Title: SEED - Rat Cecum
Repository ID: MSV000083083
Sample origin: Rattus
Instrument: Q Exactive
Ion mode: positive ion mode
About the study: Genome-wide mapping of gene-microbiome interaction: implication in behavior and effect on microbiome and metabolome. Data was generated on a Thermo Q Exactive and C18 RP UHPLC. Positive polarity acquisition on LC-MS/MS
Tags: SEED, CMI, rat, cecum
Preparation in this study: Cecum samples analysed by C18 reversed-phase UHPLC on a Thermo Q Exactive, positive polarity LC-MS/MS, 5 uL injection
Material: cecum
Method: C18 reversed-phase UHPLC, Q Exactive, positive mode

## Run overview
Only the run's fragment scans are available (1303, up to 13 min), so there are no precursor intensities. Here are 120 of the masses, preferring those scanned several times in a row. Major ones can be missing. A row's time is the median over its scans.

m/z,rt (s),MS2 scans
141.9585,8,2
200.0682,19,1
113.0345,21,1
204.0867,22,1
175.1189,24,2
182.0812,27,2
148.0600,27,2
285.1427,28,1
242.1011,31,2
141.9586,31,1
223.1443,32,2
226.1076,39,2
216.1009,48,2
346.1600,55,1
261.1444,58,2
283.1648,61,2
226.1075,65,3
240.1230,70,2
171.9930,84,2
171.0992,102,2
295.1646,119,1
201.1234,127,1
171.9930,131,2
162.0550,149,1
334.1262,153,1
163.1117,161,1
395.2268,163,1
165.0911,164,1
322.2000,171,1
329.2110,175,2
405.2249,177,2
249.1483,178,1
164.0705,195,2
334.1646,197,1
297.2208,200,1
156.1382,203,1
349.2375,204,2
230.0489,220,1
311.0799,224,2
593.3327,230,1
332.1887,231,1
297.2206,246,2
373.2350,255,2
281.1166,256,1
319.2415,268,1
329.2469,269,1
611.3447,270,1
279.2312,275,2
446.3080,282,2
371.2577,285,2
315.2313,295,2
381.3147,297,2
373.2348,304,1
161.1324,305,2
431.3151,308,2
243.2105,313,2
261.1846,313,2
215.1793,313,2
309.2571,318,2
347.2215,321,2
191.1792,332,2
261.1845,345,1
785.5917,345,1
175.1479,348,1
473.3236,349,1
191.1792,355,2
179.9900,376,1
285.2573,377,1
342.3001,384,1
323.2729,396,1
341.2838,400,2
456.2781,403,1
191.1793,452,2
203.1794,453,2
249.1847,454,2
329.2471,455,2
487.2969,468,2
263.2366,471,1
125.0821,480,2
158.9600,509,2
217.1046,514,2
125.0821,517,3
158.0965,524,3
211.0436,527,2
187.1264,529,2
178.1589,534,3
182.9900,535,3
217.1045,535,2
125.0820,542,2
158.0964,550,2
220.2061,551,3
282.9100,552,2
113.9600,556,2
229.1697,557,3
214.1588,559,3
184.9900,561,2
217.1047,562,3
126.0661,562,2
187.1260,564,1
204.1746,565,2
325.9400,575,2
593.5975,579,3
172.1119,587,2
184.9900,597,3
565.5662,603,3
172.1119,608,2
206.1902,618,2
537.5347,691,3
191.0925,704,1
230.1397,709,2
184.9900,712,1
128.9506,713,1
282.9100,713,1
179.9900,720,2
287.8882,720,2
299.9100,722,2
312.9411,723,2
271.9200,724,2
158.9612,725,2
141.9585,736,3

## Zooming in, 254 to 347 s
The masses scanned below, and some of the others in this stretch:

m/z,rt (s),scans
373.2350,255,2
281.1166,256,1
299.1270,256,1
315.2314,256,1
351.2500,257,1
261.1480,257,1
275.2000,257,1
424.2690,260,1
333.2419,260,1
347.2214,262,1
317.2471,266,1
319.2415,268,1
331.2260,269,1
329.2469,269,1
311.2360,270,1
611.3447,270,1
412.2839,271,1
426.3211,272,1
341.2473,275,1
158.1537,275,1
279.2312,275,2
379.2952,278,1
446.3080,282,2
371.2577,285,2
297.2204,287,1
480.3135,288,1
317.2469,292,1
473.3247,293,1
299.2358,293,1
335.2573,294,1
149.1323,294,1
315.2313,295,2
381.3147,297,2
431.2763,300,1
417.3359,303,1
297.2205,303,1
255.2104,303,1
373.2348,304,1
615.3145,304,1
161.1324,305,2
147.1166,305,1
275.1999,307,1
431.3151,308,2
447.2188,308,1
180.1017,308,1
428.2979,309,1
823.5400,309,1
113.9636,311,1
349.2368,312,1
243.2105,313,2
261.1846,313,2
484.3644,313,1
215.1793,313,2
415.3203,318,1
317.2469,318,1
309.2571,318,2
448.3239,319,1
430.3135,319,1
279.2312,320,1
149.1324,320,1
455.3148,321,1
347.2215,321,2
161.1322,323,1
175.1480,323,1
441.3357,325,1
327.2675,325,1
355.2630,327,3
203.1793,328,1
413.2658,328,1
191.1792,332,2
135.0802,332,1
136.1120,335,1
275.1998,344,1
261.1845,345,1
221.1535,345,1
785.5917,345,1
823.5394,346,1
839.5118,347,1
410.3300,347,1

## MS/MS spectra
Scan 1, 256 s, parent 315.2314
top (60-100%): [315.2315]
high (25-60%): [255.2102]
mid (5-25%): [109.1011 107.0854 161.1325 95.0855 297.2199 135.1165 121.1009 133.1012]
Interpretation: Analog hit: Androsterone | CC12CCC3C(CCC4CC(O)CCC43C)C1CCC2=O | [M+H-H2O]+ | delta +42.0106 | +C2H2O. That gives C21H31O2+. Probably an acetyl group added; the site is not known. The link is tentative.
Assigned peaks:
  m/z 95.0855 C7H11+
  m/z 107.0854 C8H11+
  m/z 109.1011 C8H13+
  m/z 121.1009 C9H13+ loss of C12H18O2
  m/z 133.1012 C10H13+ loss of C11H18O2
  m/z 135.1165 C10H15+ loss of C11H16O2
  m/z 161.1325 C12H17+ loss of C9H14O2
  m/z 255.2102 C19H27+ loss of C2H4O2
  m/z 315.2315 C21H31O2+ (precursor)

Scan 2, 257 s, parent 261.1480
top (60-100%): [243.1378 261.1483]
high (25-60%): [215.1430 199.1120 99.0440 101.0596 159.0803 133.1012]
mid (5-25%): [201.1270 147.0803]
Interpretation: Ion C16H21O3+, likely [M+H]+ of C16H20O3; structure open. Estimated probability 0.81.
Candidates, with the chance of each:
  CC(O)C=CC1C=CC(=O)C1=CCCCCCC(=O)O as [M+H-H2O]+ (0.07)
  CC=CCC1C=CC(=O)C1=CCC1CCCC(=O)O1 as [M+H]+ (0.05)
  none of these (0.88)
Assigned peaks:
  m/z 99.0440 C5H7O2+ loss of C11H14O
  m/z 101.0596 C5H9O2+ loss of C11H12O
  m/z 133.1012 C10H13+ loss of C6H8O3
  m/z 147.0803 C10H11O+ loss of C6H10O2
  m/z 159.0803 C11H11O+ loss of C5H10O2
  m/z 199.1120 C14H15O+ loss of C2H6O2
  m/z 201.1270 C14H17O+ loss of C2H4O2
  m/z 215.1430 C15H19O+ loss of CH2O2
  m/z 243.1378 C16H19O2+ loss of H2O
  m/z 261.1483 C16H21O3+ (precursor)

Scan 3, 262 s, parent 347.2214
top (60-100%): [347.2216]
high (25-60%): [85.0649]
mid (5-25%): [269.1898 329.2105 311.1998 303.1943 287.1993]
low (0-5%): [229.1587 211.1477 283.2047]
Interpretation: Ion C21H31O4+, likely [M+H]+ of C21H30O4; structure open. Estimated probability 0.95.
Candidates for C21H30O4 [M+H]+, with the chance of each:
  CC(=O)C1CCC2C3=CC(=O)C4CC(O)CCC4(C)C3C(O)CC12C (0.11)
  CC(=O)C1CCC2C3=CC(=O)C4CC(O)C(O)CC4(C)C3CCC12C (0.06)
  CC(=O)C1CCC2C3C(=O)C=C4CC(O)CCC4(C)C3C(O)CC12C (0.05)
  CC(=O)C1CCC2C3CC(O)C4=CC(=O)CC(O)C4(C)C3CCC12C (0.04)
  none of these (0.74)
Assigned peaks:
  m/z 85.0649 C5H9O+
  m/z 211.1477 C16H19+ loss of C5H12O4
  m/z 229.1587 C16H21O+ loss of C5H10O3
  m/z 269.1898 C19H25O+ loss of C2H6O3
  m/z 283.2047 C20H27O+ loss of CH2O2 + H2O
  m/z 287.1993 C19H27O2+ loss of C2H4O2
  m/z 303.1943 C19H27O3+ loss of C2H4O
  m/z 311.1998 C21H27O2+ loss of 2 H2O
  m/z 329.2105 C21H29O3+ loss of H2O
  m/z 347.2216 C21H31O4+ (precursor)

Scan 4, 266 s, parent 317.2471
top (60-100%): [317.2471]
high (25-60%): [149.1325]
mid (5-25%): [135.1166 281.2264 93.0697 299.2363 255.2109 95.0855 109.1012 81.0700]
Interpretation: Composition C21H33O2+; not identified further. Estimated probability 1.00.
Candidates for C21H32O2 [M+H]+, with the chance of each:
  CC(=O)C1=CCC2C3CCC4CC(O)CCC4(C)C3CCC12C (0.23)
  CC(=O)C1CC(=O)C2C3CCC4CCCCC4(C)C3CCC12C (0.03)
  none of these (0.74)
Assigned peaks:
  m/z 81.0700 C6H9+
  m/z 93.0697 C7H9+
  m/z 95.0855 C7H11+
  m/z 109.1012 C8H13+
  m/z 135.1166 C10H15+ loss of C11H18O2
  m/z 149.1325 C11H17+ loss of C10H16O2
  m/z 255.2109 C19H27+ loss of C2H6O2
  m/z 281.2264 C21H29+ loss of 2 H2O
  m/z 299.2363 C21H31O+ loss of H2O
  m/z 317.2471 C21H33O2+ (precursor)

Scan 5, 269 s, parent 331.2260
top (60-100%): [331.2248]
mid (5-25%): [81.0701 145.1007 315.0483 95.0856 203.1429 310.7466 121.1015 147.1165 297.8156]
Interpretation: Composition C21H31O3+; not identified further. Estimated probability 0.95.
Candidates, with the chance of each:
  Bezisterim, C#CC1(O)CCC2C3C(O)C=C4CC(O)CCC4(C)C3CCC21C as [M+H]+ (0.32)
  CC12CCC(O)CC1CCC1C2C(O)CC2(C)C1CCC2(O)C(=O)CO as [M+H-2H2O]+ (0.07)
  CC(=O)OC1CC2C3CCC4CC=CCC4(C)C3CCC2(C)C1=O as [M+H]+ (0.04)
  none of these (0.57)
Assigned peaks:
  m/z 81.0701 C6H9+
  m/z 95.0856 C7H11+
  m/z 121.1015 C9H13+
  m/z 145.1007 C11H13+ loss of C10H18O3
  m/z 147.1165 C11H15+ loss of C10H16O3
  m/z 203.1429 C14H19O+ loss of C7H12O2
  m/z 331.2248 C21H31O3+ (precursor)

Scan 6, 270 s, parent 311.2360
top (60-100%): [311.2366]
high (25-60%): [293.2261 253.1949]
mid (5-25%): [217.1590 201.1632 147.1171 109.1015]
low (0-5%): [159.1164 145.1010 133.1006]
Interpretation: Composition C22H31O+; not identified further. Estimated probability 0.99.
Assigned peaks:
  m/z 109.1015 C8H13+
  m/z 133.1006 C10H13+ loss of C12H18O
  m/z 145.1010 C11H13+ loss of C11H18O
  m/z 147.1171 C11H15+ loss of C11H16O
  m/z 159.1164 C12H15+ loss of C10H16O
  m/z 201.1632 C15H21+ loss of C7H10O
  m/z 217.1590 C15H21O+ loss of C7H10
  m/z 253.1949 C19H25+ loss of C3H6O
  m/z 293.2261 C22H29+ loss of H2O
  m/z 311.2366 C22H31O+ (precursor)

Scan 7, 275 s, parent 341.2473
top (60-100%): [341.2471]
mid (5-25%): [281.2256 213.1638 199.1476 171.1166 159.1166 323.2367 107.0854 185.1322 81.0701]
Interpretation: Ion C23H33O2+, likely [M+H-2H2O]+ of C23H36O4; structure open. Estimated probability 0.83.
Candidates for C23H36O4 [M+H-2H2O]+, with the chance of each:
  CC(CC(=O)O)C1CCC2C3C=CC4CC(O)CCC4(C)C3CC(O)C12C (0.08)
  CC(CC(=O)O)C1C=CC2C3C(O)CC4CC(O)CCC4(C)C3CCC12C (in silico) (0.03)
  none of these (0.89)
Assigned peaks:
  m/z 81.0701 C6H9+
  m/z 107.0854 C8H11+
  m/z 159.1166 C12H15+ loss of C11H18O2
  m/z 171.1166 C13H15+ loss of C10H18O2
  m/z 185.1322 C14H17+ loss of C9H16O2
  m/z 199.1476 C15H19+ loss of C8H14O2
  m/z 213.1638 C16H21+ loss of C7H12O2
  m/z 281.2256 C21H29+ loss of C2H4O2
  m/z 323.2367 C23H31O+ loss of H2O
  m/z 341.2471 C23H33O2+ (precursor)

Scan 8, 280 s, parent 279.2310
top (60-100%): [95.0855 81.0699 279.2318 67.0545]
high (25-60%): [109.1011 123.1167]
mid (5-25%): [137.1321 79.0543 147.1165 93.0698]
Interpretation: Composition C18H31O2+; not identified further. Estimated probability 1.00.
Assigned peaks:
  m/z 67.0545 C5H7+
  m/z 79.0543 C6H7+
  m/z 81.0699 C6H9+ loss of C12H22O2
  m/z 93.0698 C7H9+ loss of C11H22O2
  m/z 95.0855 C7H11+ loss of C11H20O2
  m/z 109.1011 C8H13+ loss of C10H18O2
  m/z 123.1167 C9H15+ loss of C9H16O2
  m/z 137.1321 C10H17+ loss of C8H14O2
  m/z 147.1165 C11H15+ loss of C7H16O2
  m/z 279.2318 C18H31O2+ (precursor)

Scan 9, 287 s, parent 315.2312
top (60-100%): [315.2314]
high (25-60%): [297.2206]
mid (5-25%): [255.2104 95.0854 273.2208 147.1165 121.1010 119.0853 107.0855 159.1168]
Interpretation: Composition C21H31O2+; not identified further. Estimated probability 1.00. Likely class: Steroids and steroid derivatives.
Candidates, with the chance of each:
  5beta-pregn-11-ene-3,20-dione, CC(=O)C1CCC2C3CCC4CC(=O)CCC4(C)C3C=CC12C as [M+H]+ (0.37)
  5beta-dihydrodeoxycorticosterone, CC12CCC(=O)CC1CCC1C2CCC2(C)C(C(=O)CO)CCC12 as [M+H-H2O]+ (0.04)
  none of these (0.59)
Assigned peaks:
  m/z 95.0854 C7H11+
  m/z 107.0855 C8H11+
  m/z 119.0853 C9H11+ loss of C12H20O2
  m/z 121.1010 C9H13+ loss of C12H18O2
  m/z 147.1165 C11H15+ loss of C10H16O2
  m/z 159.1168 C12H15+ loss of C9H16O2
  m/z 255.2104 C19H27+ loss of C2H4O2
  m/z 273.2208 C19H29O+ loss of C2H2O
  m/z 297.2206 C21H29O+ loss of H2O
  m/z 315.2314 C21H31O2+ (precursor)

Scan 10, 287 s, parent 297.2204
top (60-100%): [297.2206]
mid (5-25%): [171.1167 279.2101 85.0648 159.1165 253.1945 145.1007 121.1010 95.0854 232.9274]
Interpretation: Tentative composition C21H29O+. Estimated probability 0.65.
Assigned peaks:
  m/z 85.0648 C5H9O+
  m/z 95.0854 C7H11+
  m/z 121.1010 C9H13+ loss of C12H16O
  m/z 145.1007 C11H13+ loss of C10H16O
  m/z 159.1165 C12H15+ loss of C9H14O
  m/z 171.1167 C13H15+ loss of C8H14O
  m/z 253.1945 C19H25+ loss of C2H4O
  m/z 279.2101 C21H27+ loss of H2O
  m/z 297.2206 C21H29O+ (precursor)

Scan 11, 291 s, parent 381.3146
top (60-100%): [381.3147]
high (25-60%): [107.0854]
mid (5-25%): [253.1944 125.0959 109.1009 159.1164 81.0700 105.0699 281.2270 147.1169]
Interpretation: Composition C27H41O+; not identified further. Estimated probability 1.00. Likely class: Steroids and steroid derivatives.
Assigned peaks:
  m/z 81.0700 C6H9+
  m/z 105.0699 C8H9+
  m/z 107.0854 C8H11+
  m/z 109.1009 C8H13+
  m/z 125.0959 C8H13O+
  m/z 147.1169 C11H15+
  m/z 159.1164 C12H15+
  m/z 253.1944 C19H25+ loss of C8H16O
  m/z 281.2270 C21H29+ loss of C6H12O
  m/z 381.3147 C27H41O+ (precursor)

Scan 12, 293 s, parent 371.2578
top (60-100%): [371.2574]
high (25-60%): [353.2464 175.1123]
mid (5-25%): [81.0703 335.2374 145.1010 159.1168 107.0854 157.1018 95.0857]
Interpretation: Composition C24H35O3+; not identified further. Estimated probability 1.00.
Candidates for C24H34O3 [M+H]+, with the chance of each:
  CC(CCC(=O)O)C1CCC2C3C(=O)C=C4C=CCCC4(C)C3CCC12C (in silico) (0.05)
  3-Oxo-5beta-chola-7,9(11)-dien-24-oic Acid, CC(CCC(=O)O)C1CCC2C3=CCC4CC(=O)CCC4(C)C3=CCC21C (0.05)
  none of these (0.90)
Assigned peaks:
  m/z 81.0703 C6H9+
  m/z 95.0857 C7H11+
  m/z 107.0854 C8H11+
  m/z 145.1010 C11H13+
  m/z 157.1018 C12H13+
  m/z 159.1168 C12H15+
  m/z 175.1123 C12H15O+ loss of C12H20O2
  m/z 335.2374 C24H31O+ loss of 2 H2O
  m/z 353.2464 C24H33O2+ loss of H2O
  m/z 371.2574 C24H35O3+ (precursor)

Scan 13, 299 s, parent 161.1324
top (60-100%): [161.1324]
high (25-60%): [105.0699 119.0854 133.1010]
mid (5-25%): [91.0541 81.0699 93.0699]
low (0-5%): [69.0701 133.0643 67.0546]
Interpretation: Composition C12H17+; not identified further. Estimated probability 0.99.
Assigned peaks:
  m/z 67.0546 C5H7+ loss of C7H10
  m/z 69.0701 C5H9+ loss of C7H8
  m/z 81.0699 C6H9+ loss of C6H8
  m/z 91.0541 C7H7+ loss of C5H10
  m/z 93.0699 C7H9+ loss of C5H8
  m/z 105.0699 C8H9+ loss of C4H8
  m/z 119.0854 C9H11+ loss of C3H6
  m/z 133.1010 C10H13+ loss of C2H4
  m/z 161.1324 C12H17+ (precursor)

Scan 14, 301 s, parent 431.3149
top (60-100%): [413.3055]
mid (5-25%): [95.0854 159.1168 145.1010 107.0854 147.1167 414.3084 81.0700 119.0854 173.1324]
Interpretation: Composition C27H43O4+; not identified further. Estimated probability 1.00.
Assigned peaks:
  m/z 81.0700 C6H9+
  m/z 95.0854 C7H11+
  m/z 107.0854 C8H11+
  m/z 119.0854 C9H11+
  m/z 145.1010 C11H13+
  m/z 147.1167 C11H15+
  m/z 159.1168 C12H15+
  m/z 173.1324 C13H17+
  m/z 413.3055 C27H41O3+ loss of H2O

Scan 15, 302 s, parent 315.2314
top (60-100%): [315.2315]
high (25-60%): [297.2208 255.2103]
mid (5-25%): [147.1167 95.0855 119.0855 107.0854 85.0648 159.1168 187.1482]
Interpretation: Composition C21H31O2+; not identified further. Estimated probability 1.00.
Assigned peaks:
  m/z 85.0648 C5H9O+
  m/z 95.0855 C7H11+
  m/z 107.0854 C8H11+
  m/z 119.0855 C9H11+ loss of C12H20O2
  m/z 147.1167 C11H15+ loss of C10H16O2
  m/z 159.1168 C12H15+ loss of C9H16O2
  m/z 187.1482 C14H19+ loss of C7H12O2
  m/z 255.2103 C19H27+ loss of C2H4O2
  m/z 297.2208 C21H29O+ loss of H2O
  m/z 315.2315 C21H31O2+ (precursor)

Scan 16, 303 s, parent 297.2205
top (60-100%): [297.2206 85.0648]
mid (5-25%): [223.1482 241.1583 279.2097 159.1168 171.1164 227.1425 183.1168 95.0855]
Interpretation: Composition C21H29O+; not identified further. Estimated probability 0.96.
Assigned peaks:
  m/z 85.0648 C5H9O+
  m/z 95.0855 C7H11+
  m/z 159.1168 C12H15+ loss of C9H14O
  m/z 171.1164 C13H15+ loss of C8H14O
  m/z 183.1168 C14H15+ loss of C7H14O
  m/z 223.1482 C17H19+ loss of C4H10O
  m/z 227.1425 C16H19O+ loss of C5H10
  m/z 241.1583 C17H21O+ loss of C4H8
  m/z 279.2097 C21H27+ loss of H2O
  m/z 297.2206 C21H29O+ (precursor)

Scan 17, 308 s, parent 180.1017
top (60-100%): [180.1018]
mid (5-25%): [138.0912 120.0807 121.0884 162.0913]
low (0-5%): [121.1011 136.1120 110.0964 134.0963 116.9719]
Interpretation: Composition C10H14NO2+; not identified further. Estimated probability 0.99.
Assigned peaks:
  m/z 110.0964 C7H12N+ loss of C3H2O2
  m/z 120.0807 C8H10N+ loss of C2H4O2
  m/z 121.0884 C8H11N+•
  m/z 121.1011 C9H13+ loss of CHNO2
  m/z 134.0963 C9H12N+ loss of CH2O2
  m/z 136.1120 C9H14N+ loss of CO2
  m/z 138.0912 C8H12NO+ loss of C2H2O
  m/z 162.0913 C10H12NO+ loss of H2O
  m/z 180.1018 C10H14NO2+ (precursor)

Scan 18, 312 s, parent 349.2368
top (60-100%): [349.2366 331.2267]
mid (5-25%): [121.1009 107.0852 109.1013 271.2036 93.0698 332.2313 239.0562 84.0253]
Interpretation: Ion C21H33O4+, likely [M+H]+ of C21H32O4; structure open. Estimated probability 0.96. Likely class: Prenol lipids.
Candidates for C21H32O4 [M+H]+, with the chance of each:
  Alfadolone, CC12CC(=O)C3C(CCC4CC(O)CCC43C)C1CCC2C(=O)CO (0.40)
  CC(=O)C1(O)CCC2C3CCC4CC(O)CCC4(C)C3C(=O)CC21C (0.06)
  none of these (0.54)
Assigned peaks:
  m/z 93.0698 C7H9+
  m/z 107.0852 C8H11+
  m/z 109.1013 C8H13+
  m/z 121.1009 C9H13+
  m/z 331.2267 C21H31O3+ loss of H2O
  m/z 349.2366 C21H33O4+ (precursor)

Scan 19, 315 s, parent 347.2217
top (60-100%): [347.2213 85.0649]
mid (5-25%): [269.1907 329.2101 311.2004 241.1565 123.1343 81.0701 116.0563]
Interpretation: Ion C21H31O4+, likely [M+H]+ of C21H30O4; structure open. Estimated probability 0.96. Likely class: Steroids and steroid derivatives.
Candidates for C21H30O4 [M+H]+, with the chance of each:
  CC(=O)C1CCC2C3=CC(=O)C4CC(O)C(O)CC4(C)C3CCC12C (0.07)
  CC(=O)C1CCC2C3C(=O)C=C4CC(O)CCC4(C)C3C(O)CC12C (0.07)
  6beta,11alpha-Dihydroxyprogesterone, CC(=O)C1CCC2C3CC(O)C4=CC(=O)CCC4(C)C3C(O)CC12C (0.06)
  CC(=O)C1CCC2C3CC(O)C4=CC(=O)CCC4(C)C3(O)CCC12C (0.06)
  CC(=O)C1CCC2C3CC(O)C4=CC(=O)CC(O)C4(C)C3CCC12C (0.03)
  none of these (0.71)
Assigned peaks:
  m/z 81.0701 C6H9+
  m/z 85.0649 C5H9O+
  m/z 269.1907 C19H25O+ loss of C2H6O3
  m/z 311.2004 C21H27O2+ loss of 2 H2O
  m/z 329.2101 C21H29O3+ loss of H2O
  m/z 347.2213 C21H31O4+ (precursor)

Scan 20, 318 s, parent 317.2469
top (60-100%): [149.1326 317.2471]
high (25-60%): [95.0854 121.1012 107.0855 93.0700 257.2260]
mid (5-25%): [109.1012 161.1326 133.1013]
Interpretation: Composition C21H33O2+; not identified further. Estimated probability 1.00.
Assigned peaks:
  m/z 93.0700 C7H9+
  m/z 95.0854 C7H11+
  m/z 107.0855 C8H11+
  m/z 109.1012 C8H13+
  m/z 121.1012 C9H13+ loss of C12H20O2
  m/z 133.1013 C10H13+ loss of C11H20O2
  m/z 149.1326 C11H17+ loss of C10H16O2
  m/z 161.1326 C12H17+ loss of C9H16O2
  m/z 257.2260 C19H29+ loss of C2H4O2
  m/z 317.2471 C21H33O2+ (precursor)

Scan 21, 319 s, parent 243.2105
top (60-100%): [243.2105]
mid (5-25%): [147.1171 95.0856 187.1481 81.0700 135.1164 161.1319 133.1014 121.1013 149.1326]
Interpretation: Composition C18H27+; not identified further. Estimated probability 1.00.
Assigned peaks:
  m/z 81.0700 C6H9+ loss of C12H18
  m/z 95.0856 C7H11+ loss of C11H16
  m/z 121.1013 C9H13+ loss of C9H14
  m/z 133.1014 C10H13+ loss of C8H14
  m/z 135.1164 C10H15+ loss of C8H12
  m/z 147.1171 C11H15+ loss of C7H12
  m/z 149.1326 C11H17+ loss of C7H10
  m/z 161.1319 C12H17+ loss of C6H10
  m/z 187.1481 C14H19+ loss of C4H8
  m/z 243.2105 C18H27+ (precursor)

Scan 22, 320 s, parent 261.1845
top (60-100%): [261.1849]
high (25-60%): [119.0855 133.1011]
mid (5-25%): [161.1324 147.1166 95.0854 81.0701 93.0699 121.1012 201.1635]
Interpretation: Composition C17H25O2+; not identified further. Estimated probability 1.00.
Assigned peaks:
  m/z 81.0701 C6H9+ loss of C11H16O2
  m/z 93.0699 C7H9+ loss of C10H16O2
  m/z 95.0854 C7H11+ loss of C10H14O2
  m/z 119.0855 C9H11+ loss of C8H14O2
  m/z 121.1012 C9H13+ loss of C8H12O2
  m/z 133.1011 C10H13+ loss of C7H12O2
  m/z 147.1166 C11H15+ loss of C6H10O2
  m/z 161.1324 C12H17+ loss of C5H8O2
  m/z 201.1635 C15H21+ loss of C2H4O2
  m/z 261.1849 C17H25O2+ (precursor)

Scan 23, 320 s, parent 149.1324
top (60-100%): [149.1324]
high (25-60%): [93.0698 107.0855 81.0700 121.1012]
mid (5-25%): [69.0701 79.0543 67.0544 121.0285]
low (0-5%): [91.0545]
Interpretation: Composition C11H17+; not identified further. Estimated probability 1.00.
Assigned peaks:
  m/z 67.0544 C5H7+ loss of C6H10
  m/z 69.0701 C5H9+ loss of C6H8
  m/z 79.0543 C6H7+ loss of C5H10
  m/z 81.0700 C6H9+ loss of C5H8
  m/z 91.0545 C7H7+ loss of C4H10
  m/z 93.0698 C7H9+ loss of C4H8
  m/z 107.0855 C8H11+ loss of C3H6
  m/z 121.1012 C9H13+ loss of C2H4
  m/z 149.1324 C11H17+ (precursor)

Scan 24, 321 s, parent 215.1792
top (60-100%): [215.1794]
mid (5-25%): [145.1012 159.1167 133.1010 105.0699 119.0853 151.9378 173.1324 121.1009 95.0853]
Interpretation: Composition C16H23+; not identified further. Estimated probability 1.00.
Assigned peaks:
  m/z 95.0853 C7H11+ loss of C9H12
  m/z 105.0699 C8H9+ loss of C8H14
  m/z 119.0853 C9H11+ loss of C7H12
  m/z 121.1009 C9H13+ loss of C7H10
  m/z 133.1010 C10H13+ loss of C6H10
  m/z 145.1012 C11H13+ loss of C5H10
  m/z 159.1167 C12H15+ loss of C4H8
  m/z 173.1324 C13H17+ loss of C3H6
  m/z 215.1794 C16H23+ (precursor)

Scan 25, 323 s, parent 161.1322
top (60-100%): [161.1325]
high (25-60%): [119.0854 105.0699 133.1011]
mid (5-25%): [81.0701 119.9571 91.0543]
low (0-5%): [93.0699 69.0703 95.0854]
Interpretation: Composition C12H17+; not identified further. Estimated probability 0.99.
Assigned peaks:
  m/z 69.0703 C5H9+ loss of C7H8
  m/z 81.0701 C6H9+ loss of C6H8
  m/z 91.0543 C7H7+ loss of C5H10
  m/z 93.0699 C7H9+ loss of C5H8
  m/z 95.0854 C7H11+ loss of C5H6
  m/z 105.0699 C8H9+ loss of C4H8
  m/z 119.0854 C9H11+ loss of C3H6
  m/z 133.1011 C10H13+ loss of C2H4
  m/z 161.1325 C12H17+ (precursor)

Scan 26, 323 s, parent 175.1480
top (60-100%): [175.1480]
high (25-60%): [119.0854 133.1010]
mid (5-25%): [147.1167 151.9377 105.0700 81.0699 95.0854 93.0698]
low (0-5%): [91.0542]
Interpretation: Composition C13H19+; not identified further. Estimated probability 1.00.
Assigned peaks:
  m/z 81.0699 C6H9+ loss of C7H10
  m/z 91.0542 C7H7+ loss of C6H12
  m/z 93.0698 C7H9+ loss of C6H10
  m/z 95.0854 C7H11+ loss of C6H8
  m/z 105.0700 C8H9+ loss of C5H10
  m/z 119.0854 C9H11+ loss of C4H8
  m/z 133.1010 C10H13+ loss of C3H6
  m/z 147.1167 C11H15+ loss of C2H4
  m/z 175.1480 C13H19+ (precursor)

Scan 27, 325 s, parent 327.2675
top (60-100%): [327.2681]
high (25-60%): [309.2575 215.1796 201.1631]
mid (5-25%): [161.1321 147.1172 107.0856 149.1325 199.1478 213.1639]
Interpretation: Composition C23H35O+; not identified further. Estimated probability 1.00.
Candidates for C23H34O [M+H]+, with the chance of each:
  C=C1C=CCC23CCC4C(CCC5CC(O)CCC54C)C2CCC13 (0.07)
  C#CC(C)C1CCC2C3CC=C4CC(O)CCC4(C)C3CCC12C (0.06)
  CC1CC(O)CC2CCC3=C4CCC5CCCCC5C4=CCC3C12 (0.03)
  none of these (0.84)
Assigned peaks:
  m/z 107.0856 C8H11+
  m/z 147.1172 C11H15+ loss of C12H20O
  m/z 149.1325 C11H17+ loss of C12H18O
  m/z 161.1321 C12H17+ loss of C11H18O
  m/z 199.1478 C15H19+ loss of C8H16O
  m/z 201.1631 C15H21+ loss of C8H14O
  m/z 213.1639 C16H21+ loss of C7H14O
  m/z 215.1796 C16H23+ loss of C7H12O
  m/z 309.2575 C23H33+ loss of H2O
  m/z 327.2681 C23H35O+ (precursor)

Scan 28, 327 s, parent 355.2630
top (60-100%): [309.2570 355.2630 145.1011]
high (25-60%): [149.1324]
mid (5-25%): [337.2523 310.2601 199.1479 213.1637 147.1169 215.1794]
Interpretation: Composition C24H35O2+; not identified further. Estimated probability 1.00. Likely class: Steroids and steroid derivatives.
Assigned peaks:
  m/z 145.1011 C11H13+
  m/z 147.1169 C11H15+
  m/z 149.1324 C11H17+
  m/z 199.1479 C15H19+ loss of C9H16O2
  m/z 213.1637 C16H21+ loss of C8H14O2
  m/z 215.1794 C16H23+ loss of C8H12O2
  m/z 309.2570 C23H33+ loss of CH2O2
  m/z 337.2523 C24H33O+ loss of H2O
  m/z 355.2630 C24H35O2+ (precursor)

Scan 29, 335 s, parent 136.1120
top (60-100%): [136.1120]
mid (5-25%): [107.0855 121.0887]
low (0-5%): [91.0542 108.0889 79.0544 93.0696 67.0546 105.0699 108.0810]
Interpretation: Composition C9H14N+; not identified further. Estimated probability 1.00.
Assigned peaks:
  m/z 67.0546 C5H7+ loss of C4H7N
  m/z 79.0544 C6H7+ loss of C3H7N
  m/z 91.0542 C7H7+ loss of C2H7N
  m/z 93.0696 C7H9+ loss of C2H5N
  m/z 105.0699 C8H9+ loss of CH5N
  m/z 107.0855 C8H11+ loss of CH3N
  m/z 108.0810 C7H10N+ loss of C2H4
  m/z 121.0887 C8H11N+•
  m/z 136.1120 C9H14N+ (precursor)

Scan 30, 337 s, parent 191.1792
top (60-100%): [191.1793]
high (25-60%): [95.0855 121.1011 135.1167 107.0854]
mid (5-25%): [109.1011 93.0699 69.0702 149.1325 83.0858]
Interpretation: Composition C14H23+; not identified further. Estimated probability 1.00.
Assigned peaks:
  m/z 69.0702 C5H9+ loss of C9H14
  m/z 83.0858 C6H11+ loss of C8H12
  m/z 93.0699 C7H9+ loss of C7H14
  m/z 95.0855 C7H11+ loss of C7H12
  m/z 107.0854 C8H11+ loss of C6H12
  m/z 109.1011 C8H13+ loss of C6H10
  m/z 121.1011 C9H13+ loss of C5H10
  m/z 135.1167 C10H15+ loss of C4H8
  m/z 149.1325 C11H17+ loss of C3H6
  m/z 191.1793 C14H23+ (precursor)

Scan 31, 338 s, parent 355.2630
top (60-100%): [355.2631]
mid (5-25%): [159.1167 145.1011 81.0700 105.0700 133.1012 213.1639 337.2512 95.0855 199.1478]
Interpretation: Composition C24H35O2+; not identified further. Estimated probability 1.00.
Assigned peaks:
  m/z 81.0700 C6H9+
  m/z 95.0855 C7H11+
  m/z 105.0700 C8H9+
  m/z 133.1012 C10H13+
  m/z 145.1011 C11H13+
  m/z 159.1167 C12H15+ loss of C12H20O2
  m/z 199.1478 C15H19+ loss of C9H16O2
  m/z 213.1639 C16H21+ loss of C8H14O2
  m/z 337.2512 C24H33O+ loss of H2O
  m/z 355.2631 C24H35O2+ (precursor)

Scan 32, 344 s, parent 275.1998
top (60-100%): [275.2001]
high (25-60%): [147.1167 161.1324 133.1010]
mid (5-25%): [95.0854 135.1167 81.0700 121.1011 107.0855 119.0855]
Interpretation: Composition C18H27O2+; not identified further. Estimated probability 1.00. Likely class: Fatty Acyls.
Assigned peaks:
  m/z 81.0700 C6H9+ loss of C12H18O2
  m/z 95.0854 C7H11+ loss of C11H16O2
  m/z 107.0855 C8H11+ loss of C10H16O2
  m/z 119.0855 C9H11+ loss of C9H16O2
  m/z 121.1011 C9H13+ loss of C9H14O2
  m/z 133.1010 C10H13+ loss of C8H14O2
  m/z 135.1167 C10H15+ loss of C8H12O2
  m/z 147.1167 C11H15+ loss of C7H12O2
  m/z 161.1324 C12H17+ loss of C6H10O2
  m/z 275.2001 C18H27O2+ (precursor)

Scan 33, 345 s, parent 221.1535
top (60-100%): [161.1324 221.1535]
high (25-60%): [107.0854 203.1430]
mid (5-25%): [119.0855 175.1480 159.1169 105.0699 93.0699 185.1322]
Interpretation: Composition C14H21O2+; not identified further. Estimated probability 1.00.
Assigned peaks:
  m/z 93.0699 C7H9+ loss of C7H12O2
  m/z 105.0699 C8H9+ loss of C6H12O2
  m/z 107.0854 C8H11+ loss of C6H10O2
  m/z 119.0855 C9H11+ loss of C5H10O2
  m/z 159.1169 C12H15+ loss of C2H6O2
  m/z 161.1324 C12H17+ loss of C2H4O2
  m/z 175.1480 C13H19+ loss of CH2O2
  m/z 185.1322 C14H17+ loss of 2 H2O
  m/z 203.1430 C14H19O+ loss of H2O
  m/z 221.1535 C14H21O2+ (precursor)

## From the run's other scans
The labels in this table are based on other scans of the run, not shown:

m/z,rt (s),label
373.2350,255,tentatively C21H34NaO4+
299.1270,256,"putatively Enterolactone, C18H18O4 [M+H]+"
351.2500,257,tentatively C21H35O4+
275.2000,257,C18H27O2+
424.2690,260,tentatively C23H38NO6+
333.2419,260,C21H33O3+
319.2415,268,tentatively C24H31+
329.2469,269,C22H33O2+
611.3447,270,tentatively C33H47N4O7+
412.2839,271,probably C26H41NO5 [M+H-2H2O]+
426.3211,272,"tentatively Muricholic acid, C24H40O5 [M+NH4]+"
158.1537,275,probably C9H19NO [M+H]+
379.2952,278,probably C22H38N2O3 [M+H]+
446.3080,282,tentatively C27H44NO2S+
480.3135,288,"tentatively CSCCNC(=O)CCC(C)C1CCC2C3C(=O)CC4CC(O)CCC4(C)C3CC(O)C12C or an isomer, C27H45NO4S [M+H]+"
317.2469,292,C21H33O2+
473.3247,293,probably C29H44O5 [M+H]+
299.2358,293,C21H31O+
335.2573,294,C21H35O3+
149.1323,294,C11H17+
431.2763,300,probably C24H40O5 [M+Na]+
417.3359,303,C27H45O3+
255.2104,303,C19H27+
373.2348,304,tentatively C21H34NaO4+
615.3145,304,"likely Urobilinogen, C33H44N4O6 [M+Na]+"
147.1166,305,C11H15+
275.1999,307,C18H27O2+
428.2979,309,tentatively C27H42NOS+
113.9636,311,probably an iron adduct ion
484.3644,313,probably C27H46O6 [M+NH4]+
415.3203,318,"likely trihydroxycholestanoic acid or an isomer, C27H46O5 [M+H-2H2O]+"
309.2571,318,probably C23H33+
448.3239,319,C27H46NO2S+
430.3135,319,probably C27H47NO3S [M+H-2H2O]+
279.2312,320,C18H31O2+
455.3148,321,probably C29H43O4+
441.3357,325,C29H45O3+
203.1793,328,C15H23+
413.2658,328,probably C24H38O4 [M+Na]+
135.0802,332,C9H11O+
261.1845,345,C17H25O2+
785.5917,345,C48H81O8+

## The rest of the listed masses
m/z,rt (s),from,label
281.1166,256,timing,probably [M+H-H2O]+ of the molecule that gives 299.1270 (putatively Enterolactone)
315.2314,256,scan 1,C21H31O2+
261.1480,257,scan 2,probably C16H20O3 [M+H]+
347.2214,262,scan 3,probably C21H30O4 [M+H]+
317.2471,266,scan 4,C21H33O2+
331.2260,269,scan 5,C21H31O3+
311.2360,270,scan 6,C22H31O+
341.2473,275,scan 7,probably C23H36O4 [M+H-2H2O]+
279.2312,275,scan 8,C18H31O2+
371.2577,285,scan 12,C24H35O3+
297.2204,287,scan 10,tentatively C21H29O+
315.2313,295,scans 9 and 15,C21H31O2+
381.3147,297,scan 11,C27H41O+
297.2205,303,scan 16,C21H29O+
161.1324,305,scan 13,C12H17+
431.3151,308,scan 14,C27H43O4+
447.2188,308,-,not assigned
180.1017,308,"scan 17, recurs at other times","C10H14NO2+ (perhaps background, or a peak's tail)"
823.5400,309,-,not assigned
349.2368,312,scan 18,probably C21H32O4 [M+H]+
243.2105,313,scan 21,C18H27+
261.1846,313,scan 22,C17H25O2+
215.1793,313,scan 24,C16H23+
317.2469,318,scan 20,C21H33O2+
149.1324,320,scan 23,C11H17+
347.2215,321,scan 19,probably C21H30O4 [M+H]+
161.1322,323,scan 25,C12H17+
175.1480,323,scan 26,C13H19+
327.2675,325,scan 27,C23H35O+
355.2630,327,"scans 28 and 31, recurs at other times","C24H35O2+ (perhaps background, or a peak's tail)"
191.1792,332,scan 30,C14H23+
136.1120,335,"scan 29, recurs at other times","C9H14N+ (perhaps background, or a peak's tail)"
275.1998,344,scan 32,C18H27O2+
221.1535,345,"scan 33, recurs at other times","C14H21O2+ (perhaps background, or a peak's tail)"
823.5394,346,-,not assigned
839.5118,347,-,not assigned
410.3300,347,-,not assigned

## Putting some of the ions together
- At 256 s, 2 masses probably come from one molecule, putatively Enterolactone (C18H18O4): 299.1270 [M+H]+ and 281.1166 [M+H-H2O]+.